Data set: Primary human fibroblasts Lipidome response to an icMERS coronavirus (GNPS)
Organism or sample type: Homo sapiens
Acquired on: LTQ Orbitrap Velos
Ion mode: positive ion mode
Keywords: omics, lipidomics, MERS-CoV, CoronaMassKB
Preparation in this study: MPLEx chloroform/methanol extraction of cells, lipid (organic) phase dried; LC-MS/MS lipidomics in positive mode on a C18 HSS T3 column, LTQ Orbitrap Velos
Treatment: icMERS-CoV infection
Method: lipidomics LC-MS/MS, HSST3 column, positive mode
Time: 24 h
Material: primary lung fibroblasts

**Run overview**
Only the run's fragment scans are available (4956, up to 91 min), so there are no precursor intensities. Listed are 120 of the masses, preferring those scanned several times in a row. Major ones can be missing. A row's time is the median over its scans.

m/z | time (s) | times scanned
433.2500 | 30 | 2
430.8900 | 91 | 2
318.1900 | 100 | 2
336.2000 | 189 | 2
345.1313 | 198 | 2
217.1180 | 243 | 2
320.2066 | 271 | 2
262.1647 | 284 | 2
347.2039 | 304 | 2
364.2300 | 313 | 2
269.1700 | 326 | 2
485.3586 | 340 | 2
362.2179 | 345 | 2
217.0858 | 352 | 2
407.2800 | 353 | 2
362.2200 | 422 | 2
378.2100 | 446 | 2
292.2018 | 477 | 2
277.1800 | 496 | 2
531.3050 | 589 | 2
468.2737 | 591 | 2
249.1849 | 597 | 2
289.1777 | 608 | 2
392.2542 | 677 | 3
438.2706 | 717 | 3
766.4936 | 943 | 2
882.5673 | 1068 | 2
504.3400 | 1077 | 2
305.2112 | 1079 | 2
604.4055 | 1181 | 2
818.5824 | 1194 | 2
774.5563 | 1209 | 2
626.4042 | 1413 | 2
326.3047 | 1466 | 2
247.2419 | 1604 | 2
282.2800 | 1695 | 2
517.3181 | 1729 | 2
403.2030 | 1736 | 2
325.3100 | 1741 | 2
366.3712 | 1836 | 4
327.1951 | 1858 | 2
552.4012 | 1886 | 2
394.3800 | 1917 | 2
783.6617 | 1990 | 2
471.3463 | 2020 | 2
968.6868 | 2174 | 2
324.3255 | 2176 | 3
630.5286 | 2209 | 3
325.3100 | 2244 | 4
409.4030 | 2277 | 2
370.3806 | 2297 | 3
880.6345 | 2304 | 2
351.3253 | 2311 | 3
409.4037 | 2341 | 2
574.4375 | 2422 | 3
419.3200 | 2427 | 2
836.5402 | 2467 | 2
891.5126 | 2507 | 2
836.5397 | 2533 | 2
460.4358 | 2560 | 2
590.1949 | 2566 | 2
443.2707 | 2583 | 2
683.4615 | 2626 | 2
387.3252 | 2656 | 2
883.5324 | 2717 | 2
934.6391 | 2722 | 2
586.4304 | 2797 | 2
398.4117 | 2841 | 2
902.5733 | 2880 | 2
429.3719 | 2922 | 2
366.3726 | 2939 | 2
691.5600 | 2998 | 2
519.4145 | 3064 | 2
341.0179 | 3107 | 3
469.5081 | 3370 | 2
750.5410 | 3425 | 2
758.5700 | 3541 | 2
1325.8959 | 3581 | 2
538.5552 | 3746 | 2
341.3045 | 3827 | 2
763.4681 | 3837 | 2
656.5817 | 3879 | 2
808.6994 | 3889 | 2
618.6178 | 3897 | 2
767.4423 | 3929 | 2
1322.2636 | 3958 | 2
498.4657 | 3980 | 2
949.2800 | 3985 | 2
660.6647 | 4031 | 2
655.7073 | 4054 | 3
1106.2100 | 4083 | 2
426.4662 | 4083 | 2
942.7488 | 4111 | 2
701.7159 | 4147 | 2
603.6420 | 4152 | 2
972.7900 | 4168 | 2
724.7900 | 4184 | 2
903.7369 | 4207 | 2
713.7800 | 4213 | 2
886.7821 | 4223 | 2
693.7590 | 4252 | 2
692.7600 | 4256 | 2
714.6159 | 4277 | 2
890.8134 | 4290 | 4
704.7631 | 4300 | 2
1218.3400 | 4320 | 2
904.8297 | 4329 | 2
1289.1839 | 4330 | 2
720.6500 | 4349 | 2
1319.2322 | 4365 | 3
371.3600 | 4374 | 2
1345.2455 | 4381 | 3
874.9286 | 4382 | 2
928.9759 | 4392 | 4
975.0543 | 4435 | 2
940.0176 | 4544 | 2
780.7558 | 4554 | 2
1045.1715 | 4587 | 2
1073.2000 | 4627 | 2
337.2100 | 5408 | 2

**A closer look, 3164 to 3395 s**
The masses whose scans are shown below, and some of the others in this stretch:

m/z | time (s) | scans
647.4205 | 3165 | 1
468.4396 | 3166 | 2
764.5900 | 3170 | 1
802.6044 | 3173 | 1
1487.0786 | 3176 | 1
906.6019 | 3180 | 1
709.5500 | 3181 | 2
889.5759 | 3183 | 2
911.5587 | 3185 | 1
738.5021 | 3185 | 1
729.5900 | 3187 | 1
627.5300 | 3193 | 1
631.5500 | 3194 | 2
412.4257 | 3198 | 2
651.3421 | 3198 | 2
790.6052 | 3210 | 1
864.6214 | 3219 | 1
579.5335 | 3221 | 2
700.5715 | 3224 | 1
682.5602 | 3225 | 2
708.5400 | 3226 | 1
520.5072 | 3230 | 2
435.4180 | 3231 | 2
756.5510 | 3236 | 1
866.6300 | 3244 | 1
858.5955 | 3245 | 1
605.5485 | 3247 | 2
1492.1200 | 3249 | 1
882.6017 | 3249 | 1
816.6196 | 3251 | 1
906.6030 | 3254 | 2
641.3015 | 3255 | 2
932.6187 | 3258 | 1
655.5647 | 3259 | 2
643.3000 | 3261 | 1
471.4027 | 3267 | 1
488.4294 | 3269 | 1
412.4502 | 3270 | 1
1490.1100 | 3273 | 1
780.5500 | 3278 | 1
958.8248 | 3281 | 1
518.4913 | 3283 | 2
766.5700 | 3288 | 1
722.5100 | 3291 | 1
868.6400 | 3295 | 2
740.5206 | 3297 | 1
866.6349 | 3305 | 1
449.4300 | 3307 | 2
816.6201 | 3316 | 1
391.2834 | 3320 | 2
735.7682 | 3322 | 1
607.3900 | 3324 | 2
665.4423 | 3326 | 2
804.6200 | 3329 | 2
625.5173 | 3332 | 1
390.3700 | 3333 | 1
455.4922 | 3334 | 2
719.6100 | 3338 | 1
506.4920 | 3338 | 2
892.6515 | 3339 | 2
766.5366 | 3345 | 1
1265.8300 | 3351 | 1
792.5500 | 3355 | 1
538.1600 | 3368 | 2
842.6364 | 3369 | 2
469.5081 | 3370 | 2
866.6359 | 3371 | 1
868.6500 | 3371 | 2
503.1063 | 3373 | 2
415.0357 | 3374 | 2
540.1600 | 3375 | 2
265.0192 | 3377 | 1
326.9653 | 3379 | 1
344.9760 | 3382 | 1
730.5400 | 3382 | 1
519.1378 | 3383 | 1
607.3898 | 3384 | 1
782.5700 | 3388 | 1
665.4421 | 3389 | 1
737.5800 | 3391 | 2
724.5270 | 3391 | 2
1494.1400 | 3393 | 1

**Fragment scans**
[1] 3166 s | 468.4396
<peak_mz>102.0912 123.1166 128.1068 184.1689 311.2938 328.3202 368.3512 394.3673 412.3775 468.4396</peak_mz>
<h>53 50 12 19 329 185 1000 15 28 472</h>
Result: Tentatively CCCCCCCCCCCCCCCCCC(=O)OCCN1C(C)(C)CC(O)CC1(C)C or a related isomer (C29H57NO3, [M+H]+). Class: Fatty Acyls.
Annotated peaks: m/z 102.0912 C5H12NO+; m/z 123.1166 C9H15+; m/z 311.2938 C20H39O2+; m/z 328.3202 C20H42NO2+; m/z 368.3512 C23H46NO2+; m/z 468.4396 precursor
Candidates for C29H57NO3 [M+H]+, with the chance of each: CCCCCCCCCCCCCCCCCC(=O)OCCN1C(C)(C)CC(O)CC1(C)C: 0.40; something else: 0.60

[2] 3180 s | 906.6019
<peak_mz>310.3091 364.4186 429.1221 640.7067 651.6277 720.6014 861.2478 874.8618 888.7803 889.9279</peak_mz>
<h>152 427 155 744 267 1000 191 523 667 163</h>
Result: Ion formula probably C47H89NO13P+. Another ion of the same compound would help confirm this. Some main peaks are unassigned, so the spectrum may be mixed.

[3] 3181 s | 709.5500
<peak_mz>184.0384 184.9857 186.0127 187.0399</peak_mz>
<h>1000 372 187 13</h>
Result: Tentatively the lipid PC 29:0 (C37H74NO8P, [M+NH4]+). This scan alone may not settle the call.
Annotated peaks: m/z 184.0384 C11H6NO2+; m/z 184.9857 C6H4NO4P+•

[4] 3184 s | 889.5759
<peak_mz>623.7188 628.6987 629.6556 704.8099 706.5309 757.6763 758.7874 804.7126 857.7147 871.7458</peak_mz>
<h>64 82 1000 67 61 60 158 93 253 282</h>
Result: Probably PI 38:3, C47H85O13P, as [M+H]+. This scan alone may not settle the call.

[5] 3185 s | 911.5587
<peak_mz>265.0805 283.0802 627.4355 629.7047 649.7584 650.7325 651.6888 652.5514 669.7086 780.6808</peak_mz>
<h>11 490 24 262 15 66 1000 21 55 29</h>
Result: Comes out with scan 4, and the two masses fit one molecule, C47H85O13P, as [M+H]+ there and [M+Na]+ here. The ion is then C47H85NaO13P+.

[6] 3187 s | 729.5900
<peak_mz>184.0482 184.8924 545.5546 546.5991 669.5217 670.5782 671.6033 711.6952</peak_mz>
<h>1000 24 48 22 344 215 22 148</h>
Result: Ion formula probably C41H82N2O6P+. This scan alone may not settle the call.

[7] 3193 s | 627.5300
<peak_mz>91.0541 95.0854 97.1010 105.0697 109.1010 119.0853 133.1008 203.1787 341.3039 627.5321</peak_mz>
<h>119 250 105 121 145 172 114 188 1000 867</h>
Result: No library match. Candidate ion formulas, none certain: C36H71N2O6+, score 0.35; C41H71O4+, score 0.13. Fragments with one fitting formula: 133.1008 C10H13+, 119.0853 C9H11+, 109.1010 C8H13+, 105.0697 C8H9+, 97.1010 C7H13+, 95.0854 C7H11+, 91.0541 C7H7+.

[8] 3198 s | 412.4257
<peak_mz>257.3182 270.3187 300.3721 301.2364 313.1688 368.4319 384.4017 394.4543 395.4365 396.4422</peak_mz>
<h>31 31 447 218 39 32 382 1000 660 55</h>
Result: Ion formula probably C25H54N3O+. This scan alone may not settle the call. Some main peaks are unassigned, so the spectrum may be mixed.

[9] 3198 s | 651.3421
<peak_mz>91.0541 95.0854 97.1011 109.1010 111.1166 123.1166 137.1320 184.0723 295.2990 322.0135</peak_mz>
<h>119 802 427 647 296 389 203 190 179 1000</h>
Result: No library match. No formula scored well. Fragments with one fitting formula: 137.1320 C10H17+, 123.1166 C9H15+, 111.1166 C8H15+, 109.1010 C8H13+, 97.1011 C7H13+, 95.0854 C7H11+, 91.0541 C7H7+.

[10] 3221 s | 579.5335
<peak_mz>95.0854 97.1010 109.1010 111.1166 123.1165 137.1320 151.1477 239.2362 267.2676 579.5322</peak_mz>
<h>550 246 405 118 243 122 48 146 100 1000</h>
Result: Ion formula probably C37H71O4+.
Annotated peaks: m/z 95.0854 C7H11+; m/z 97.1010 C7H13+; m/z 109.1010 C8H13+; m/z 111.1166 C8H15+; m/z 123.1165 C9H15+; m/z 137.1320 C10H17+; m/z 151.1477 C11H19+; m/z 239.2362 C16H31O+; m/z 267.2676 C18H35O+; m/z 579.5322 precursor

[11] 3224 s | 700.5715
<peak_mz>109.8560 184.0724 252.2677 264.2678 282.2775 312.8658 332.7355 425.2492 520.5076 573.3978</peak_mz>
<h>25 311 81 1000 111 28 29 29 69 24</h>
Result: [M+H]+ of HexCer 18:1;O2/16:0, C40H77NO8 (rule-based lipid annotation). Double-bond positions are not determined.
Annotated peaks: m/z 252.2677 C17H34N+; m/z 264.2678 C18H34N+; m/z 282.2775 C18H36NO+; m/z 520.5076 C34H66NO2+

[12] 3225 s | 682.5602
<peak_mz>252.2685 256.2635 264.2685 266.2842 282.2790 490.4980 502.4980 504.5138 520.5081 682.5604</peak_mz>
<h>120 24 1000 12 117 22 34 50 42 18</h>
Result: Ion C40H76NO7+, likely [M+H-H2O]+ of C40H77NO8; structure open. Class: Sphingolipids.
Annotated peaks: m/z 252.2685 C17H34N+; m/z 264.2685 C18H34N+; m/z 282.2790 C18H36NO+; m/z 504.5138 C34H66NO+; m/z 520.5081 C34H66NO2+; m/z 682.5604 precursor

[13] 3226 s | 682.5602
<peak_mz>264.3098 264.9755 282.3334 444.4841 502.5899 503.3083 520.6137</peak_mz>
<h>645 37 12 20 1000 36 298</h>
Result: Reads as inorganic or metal-containing ion.

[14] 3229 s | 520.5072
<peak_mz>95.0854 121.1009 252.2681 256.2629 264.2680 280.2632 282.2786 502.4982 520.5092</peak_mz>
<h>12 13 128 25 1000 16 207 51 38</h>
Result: The fragments point to ceramide: Cer 18:1;O2/16:0, C34H67NO3, [M+H-H2O]+.
Annotated peaks: m/z 252.2681 C17H34N+; m/z 264.2680 C18H34N+; m/z 282.2786 C18H36NO+; m/z 502.4982 C34H64NO+ loss of H2O; m/z 520.5092 precursor

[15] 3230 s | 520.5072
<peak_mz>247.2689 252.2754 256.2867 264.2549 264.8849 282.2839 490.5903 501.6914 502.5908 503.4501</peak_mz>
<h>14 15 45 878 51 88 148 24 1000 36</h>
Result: Ion formula probably C34H66NO2+. This scan alone may not settle the call. Some main peaks are unassigned, so the spectrum may be mixed.

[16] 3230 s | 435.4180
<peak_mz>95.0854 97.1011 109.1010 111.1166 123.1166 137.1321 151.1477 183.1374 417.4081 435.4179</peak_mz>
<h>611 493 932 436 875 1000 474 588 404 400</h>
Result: The ion is C29H55O2+.
Annotated peaks: m/z 95.0854 C7H11+; m/z 97.1011 C7H13+; m/z 109.1010 C8H13+; m/z 111.1166 C8H15+; m/z 123.1166 C9H15+; m/z 137.1321 C10H17+; m/z 151.1477 C11H19+; m/z 183.1374 C11H19O2+; m/z 417.4081 C29H53O+ loss of H2O; m/z 435.4179 precursor

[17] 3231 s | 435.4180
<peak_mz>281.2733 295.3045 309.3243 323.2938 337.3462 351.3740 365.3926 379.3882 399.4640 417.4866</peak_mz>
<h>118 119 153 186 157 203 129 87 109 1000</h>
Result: The ion is C29H55O2+. This scan alone may not settle the call. Some main peaks are unassigned, so the spectrum may be mixed.

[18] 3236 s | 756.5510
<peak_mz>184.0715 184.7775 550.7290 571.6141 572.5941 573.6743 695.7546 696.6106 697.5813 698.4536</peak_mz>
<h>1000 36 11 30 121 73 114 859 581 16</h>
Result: Level 3: PC 34:3 | C42H78NO8P | [M+H]+.

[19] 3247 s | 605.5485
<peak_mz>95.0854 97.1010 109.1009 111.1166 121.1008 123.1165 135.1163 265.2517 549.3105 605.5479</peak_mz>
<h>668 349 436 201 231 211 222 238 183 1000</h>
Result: The ion is C39H73O4+. Class: Glycerolipids.
Annotated peaks: m/z 95.0854 C7H11+; m/z 97.1010 C7H13+; m/z 109.1009 C8H13+; m/z 111.1166 C8H15+; m/z 121.1008 C9H13+; m/z 123.1165 C9H15+; m/z 135.1163 C10H15+; m/z 265.2517 C18H33O+; m/z 605.5479 precursor

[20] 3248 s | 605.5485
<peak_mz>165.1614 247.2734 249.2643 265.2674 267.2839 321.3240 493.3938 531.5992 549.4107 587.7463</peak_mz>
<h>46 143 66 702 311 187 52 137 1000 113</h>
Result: Ion formula probably C39H73O4+. This scan alone may not settle the call.

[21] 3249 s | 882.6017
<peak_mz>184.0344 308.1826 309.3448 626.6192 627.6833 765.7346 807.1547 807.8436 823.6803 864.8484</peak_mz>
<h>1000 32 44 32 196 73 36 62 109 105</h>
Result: Ion formula probably C52H85NO8P+. This scan alone may not settle the call.

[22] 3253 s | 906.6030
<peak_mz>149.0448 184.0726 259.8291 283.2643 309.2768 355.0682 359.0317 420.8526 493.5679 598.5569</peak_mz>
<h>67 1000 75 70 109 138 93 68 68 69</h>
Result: Lipid: PC 46:12 (C54H84NO8P, [M+H]+).
Annotated peaks: m/z 149.0448 C5H9O5+; m/z 184.0726 C5H15NO4P+; m/z 309.2768 C20H37O2+; m/z 493.5679 C35H73+; m/z 598.5569 C40H72NO2+

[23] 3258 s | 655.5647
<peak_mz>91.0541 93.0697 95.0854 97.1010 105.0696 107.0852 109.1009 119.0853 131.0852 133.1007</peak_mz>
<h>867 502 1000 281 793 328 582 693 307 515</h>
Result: Ion C43H75O4+, likely [M+H-H2O]+ of C43H76O5; structure open. Class: Glycerolipids.
Annotated peaks: m/z 91.0541 C7H7+; m/z 93.0697 C7H9+; m/z 95.0854 C7H11+; m/z 97.1010 C7H13+; m/z 105.0696 C8H9+; m/z 107.0852 C8H11+; m/z 109.1009 C8H13+; m/z 119.0853 C9H11+; m/z 131.0852 C10H11+; m/z 133.1007 C10H13+

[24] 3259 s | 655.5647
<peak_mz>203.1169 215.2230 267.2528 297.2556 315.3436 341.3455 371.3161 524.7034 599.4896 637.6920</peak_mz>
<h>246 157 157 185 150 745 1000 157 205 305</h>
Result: Ion formula probably C43H75O4+.

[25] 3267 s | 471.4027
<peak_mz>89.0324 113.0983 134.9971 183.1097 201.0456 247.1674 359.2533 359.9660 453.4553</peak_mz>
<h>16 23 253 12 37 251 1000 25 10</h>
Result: Ion formula probably C28H55O5+. This scan alone may not settle the call. Some main peaks are unassigned, so the spectrum may be mixed.

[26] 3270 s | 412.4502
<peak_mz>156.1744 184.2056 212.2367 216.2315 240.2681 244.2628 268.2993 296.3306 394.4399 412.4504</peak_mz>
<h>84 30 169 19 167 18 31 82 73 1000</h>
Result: Ion C27H58NO+, likely [M+H]+ of C27H57NO; structure open. Class: Organonitrogen compounds.
Annotated peaks: m/z 156.1744 C10H22N+; m/z 184.2056 C12H26N+; m/z 212.2367 C14H30N+; m/z 216.2315 C13H30NO+; m/z 240.2681 C16H34N+; m/z 244.2628 C15H34NO+; m/z 268.2993 C18H38N+; m/z 296.3306 C20H42N+; m/z 394.4399 C27H56N+ loss of H2O; m/z 412.4504 precursor

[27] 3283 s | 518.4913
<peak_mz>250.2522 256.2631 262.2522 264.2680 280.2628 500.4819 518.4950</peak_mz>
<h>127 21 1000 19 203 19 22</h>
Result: The ion is C34H64NO2+.
Annotated peaks: m/z 250.2522 C17H32N+; m/z 262.2522 C18H32N+; m/z 280.2628 C18H34NO+; m/z 518.4950 precursor

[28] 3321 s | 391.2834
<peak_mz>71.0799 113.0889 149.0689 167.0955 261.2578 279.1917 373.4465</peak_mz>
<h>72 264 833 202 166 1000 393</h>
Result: Ion formula probably C24H39O4+.

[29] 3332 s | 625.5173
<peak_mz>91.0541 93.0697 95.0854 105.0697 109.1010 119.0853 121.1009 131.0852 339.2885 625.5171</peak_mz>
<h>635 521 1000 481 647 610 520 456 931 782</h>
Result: Ion C41H69O4+, likely [M+H-H2O]+ of C41H70O5; structure open. Class: Glycerolipids.
Annotated peaks: m/z 91.0541 C7H7+; m/z 93.0697 C7H9+; m/z 95.0854 C7H11+; m/z 105.0697 C8H9+; m/z 109.1010 C8H13+; m/z 119.0853 C9H11+; m/z 121.1009 C9H13+; m/z 131.0852 C10H11+; m/z 339.2885 C21H39O3+; m/z 625.5171 precursor

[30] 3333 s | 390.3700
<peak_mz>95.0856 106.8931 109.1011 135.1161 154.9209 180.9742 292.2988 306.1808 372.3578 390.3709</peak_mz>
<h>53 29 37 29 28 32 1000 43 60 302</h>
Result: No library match. Candidate ion formulas, none certain: C26H48NO+, score 0.78. The first would be C26H47NO as [M+H]+. If C26H48NO+: peaks explained: 292.2988 C20H38N+, 95.0856 C7H11+.

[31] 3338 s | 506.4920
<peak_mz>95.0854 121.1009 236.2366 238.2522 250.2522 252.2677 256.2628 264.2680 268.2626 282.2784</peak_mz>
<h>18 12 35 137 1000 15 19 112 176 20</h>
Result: Ion C33H64NO2+, likely [M+H-H2O]+ of C33H65NO3; structure open. Class: Sphingolipids.
Annotated peaks: m/z 238.2522 C16H32N+; m/z 250.2522 C17H32N+; m/z 264.2680 C18H34N+; m/z 268.2626 C17H34NO+

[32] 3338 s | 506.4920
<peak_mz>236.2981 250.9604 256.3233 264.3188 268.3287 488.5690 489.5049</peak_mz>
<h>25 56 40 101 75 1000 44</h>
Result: The ion is C33H64NO2+. This scan alone may not settle the call. Some main peaks are unassigned, so the spectrum may be mixed.

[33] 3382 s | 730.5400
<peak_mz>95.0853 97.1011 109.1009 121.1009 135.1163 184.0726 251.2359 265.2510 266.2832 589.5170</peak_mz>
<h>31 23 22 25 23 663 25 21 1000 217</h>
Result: Ion formula probably C40H77NO8P+. Class: Glycerophospholipids. This scan alone may not settle the call.
Annotated peaks: m/z 184.0726 C5H15NO4P+; m/z 266.2832 C18H36N+; m/z 589.5170 C38H69O4+

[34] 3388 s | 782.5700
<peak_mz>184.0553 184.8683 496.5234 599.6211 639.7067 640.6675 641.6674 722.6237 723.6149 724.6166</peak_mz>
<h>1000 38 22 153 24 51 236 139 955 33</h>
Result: The ion is C42H82NNaO8P+. This scan alone may not settle the call. Some main peaks are unassigned, so the spectrum may be mixed.

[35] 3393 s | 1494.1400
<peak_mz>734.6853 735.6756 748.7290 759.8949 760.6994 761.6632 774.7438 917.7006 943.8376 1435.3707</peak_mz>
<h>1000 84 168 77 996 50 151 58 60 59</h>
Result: Ion formula probably C80H164N2NaO16P2+. Another ion of the same compound would help confirm this. Some main peaks are unassigned, so the spectrum may be mixed.

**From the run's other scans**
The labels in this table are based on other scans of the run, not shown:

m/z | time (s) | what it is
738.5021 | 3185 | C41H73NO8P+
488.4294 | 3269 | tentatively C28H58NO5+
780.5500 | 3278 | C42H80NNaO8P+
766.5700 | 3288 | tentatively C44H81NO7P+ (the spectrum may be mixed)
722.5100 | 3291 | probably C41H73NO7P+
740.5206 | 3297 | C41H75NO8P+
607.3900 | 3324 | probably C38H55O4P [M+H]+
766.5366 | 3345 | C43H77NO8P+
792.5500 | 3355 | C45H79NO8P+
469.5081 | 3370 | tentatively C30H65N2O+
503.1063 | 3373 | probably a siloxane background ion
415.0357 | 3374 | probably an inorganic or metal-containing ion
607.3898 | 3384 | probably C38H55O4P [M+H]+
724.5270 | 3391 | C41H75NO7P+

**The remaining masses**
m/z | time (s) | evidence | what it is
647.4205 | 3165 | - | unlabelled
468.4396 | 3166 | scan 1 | tentatively CCCCCCCCCCCCCCCCCC(=O)OCCN1C(C)(C)CC(O)CC1(C)C or an isomer, C29H57NO3 [M+H]+, usually a lab contaminant
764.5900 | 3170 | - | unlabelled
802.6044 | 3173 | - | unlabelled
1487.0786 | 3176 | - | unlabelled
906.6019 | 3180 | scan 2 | tentatively C47H89NO13P+ (the spectrum may be mixed)
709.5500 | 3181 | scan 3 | tentatively PC 29:0, C37H74NO8P [M+NH4]+
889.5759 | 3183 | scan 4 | likely PI 38:3, C47H85O13P [M+H]+
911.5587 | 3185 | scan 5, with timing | probably [M+Na]+ of the molecule that gives 889.5759 (likely PI 38:3)
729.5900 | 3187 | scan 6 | tentatively C41H82N2O6P+
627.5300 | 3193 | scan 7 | unlabelled
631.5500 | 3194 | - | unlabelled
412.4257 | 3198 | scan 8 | tentatively C25H54N3O+ (the spectrum may be mixed)
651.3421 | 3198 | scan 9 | unlabelled
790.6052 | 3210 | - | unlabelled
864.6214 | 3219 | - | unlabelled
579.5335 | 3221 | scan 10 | tentatively C37H71O4+
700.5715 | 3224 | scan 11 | HexCer 18:1;O2/16:0, C40H77NO8 [M+H]+
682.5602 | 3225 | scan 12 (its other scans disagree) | probably C40H77NO8 [M+H-H2O]+
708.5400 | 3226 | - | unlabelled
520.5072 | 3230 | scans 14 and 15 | Cer 18:1;O2/16:0, C34H67NO3 [M+H-H2O]+
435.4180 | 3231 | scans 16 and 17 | C29H55O2+
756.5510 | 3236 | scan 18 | PC 34:3, C42H78NO8P [M+H]+
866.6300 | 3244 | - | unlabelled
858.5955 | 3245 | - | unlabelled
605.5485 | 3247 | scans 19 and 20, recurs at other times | C39H73O4+ (perhaps background, or a peak's tail)
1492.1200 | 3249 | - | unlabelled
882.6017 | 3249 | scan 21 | tentatively C52H85NO8P+
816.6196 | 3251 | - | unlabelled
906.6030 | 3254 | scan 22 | PC 46:12, C54H84NO8P [M+H]+
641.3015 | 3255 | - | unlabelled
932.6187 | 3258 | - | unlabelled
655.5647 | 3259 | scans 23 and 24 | probably C43H76O5 [M+H-H2O]+
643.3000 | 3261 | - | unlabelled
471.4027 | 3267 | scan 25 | tentatively C28H55O5+ (the spectrum may be mixed)
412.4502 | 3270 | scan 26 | probably C27H57NO [M+H]+
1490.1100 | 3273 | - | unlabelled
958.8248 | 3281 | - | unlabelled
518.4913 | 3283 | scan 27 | C34H64NO2+
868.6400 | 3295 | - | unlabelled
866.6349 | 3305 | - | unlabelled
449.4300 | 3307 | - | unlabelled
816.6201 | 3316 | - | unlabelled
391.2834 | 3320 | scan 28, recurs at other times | tentatively C24H39O4+ (perhaps background, or a peak's tail)
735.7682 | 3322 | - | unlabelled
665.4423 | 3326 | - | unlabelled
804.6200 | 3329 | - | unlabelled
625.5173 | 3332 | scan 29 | probably C41H70O5 [M+H-H2O]+
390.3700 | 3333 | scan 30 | unlabelled
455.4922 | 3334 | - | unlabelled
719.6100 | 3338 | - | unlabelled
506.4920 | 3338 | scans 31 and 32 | probably C33H65NO3 [M+H-H2O]+
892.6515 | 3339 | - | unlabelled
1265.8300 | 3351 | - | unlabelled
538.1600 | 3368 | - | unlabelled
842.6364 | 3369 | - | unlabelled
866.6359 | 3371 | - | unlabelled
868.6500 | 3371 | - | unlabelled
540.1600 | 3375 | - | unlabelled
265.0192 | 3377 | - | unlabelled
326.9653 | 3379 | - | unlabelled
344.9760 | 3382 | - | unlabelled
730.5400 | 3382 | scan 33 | tentatively C40H77NO8P+
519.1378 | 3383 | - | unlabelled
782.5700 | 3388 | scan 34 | probably C42H82NNaO8P+ (the spectrum may be mixed)
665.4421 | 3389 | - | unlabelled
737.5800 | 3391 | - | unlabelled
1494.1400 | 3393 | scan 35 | tentatively C80H164N2NaO16P2+ (the spectrum may be mixed)

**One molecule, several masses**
- At 3183 s, 2 masses probably come from one molecule, likely PI 38:3 (C47H85O13P): 889.5759 [M+H]+ and 911.5587 [M+Na]+.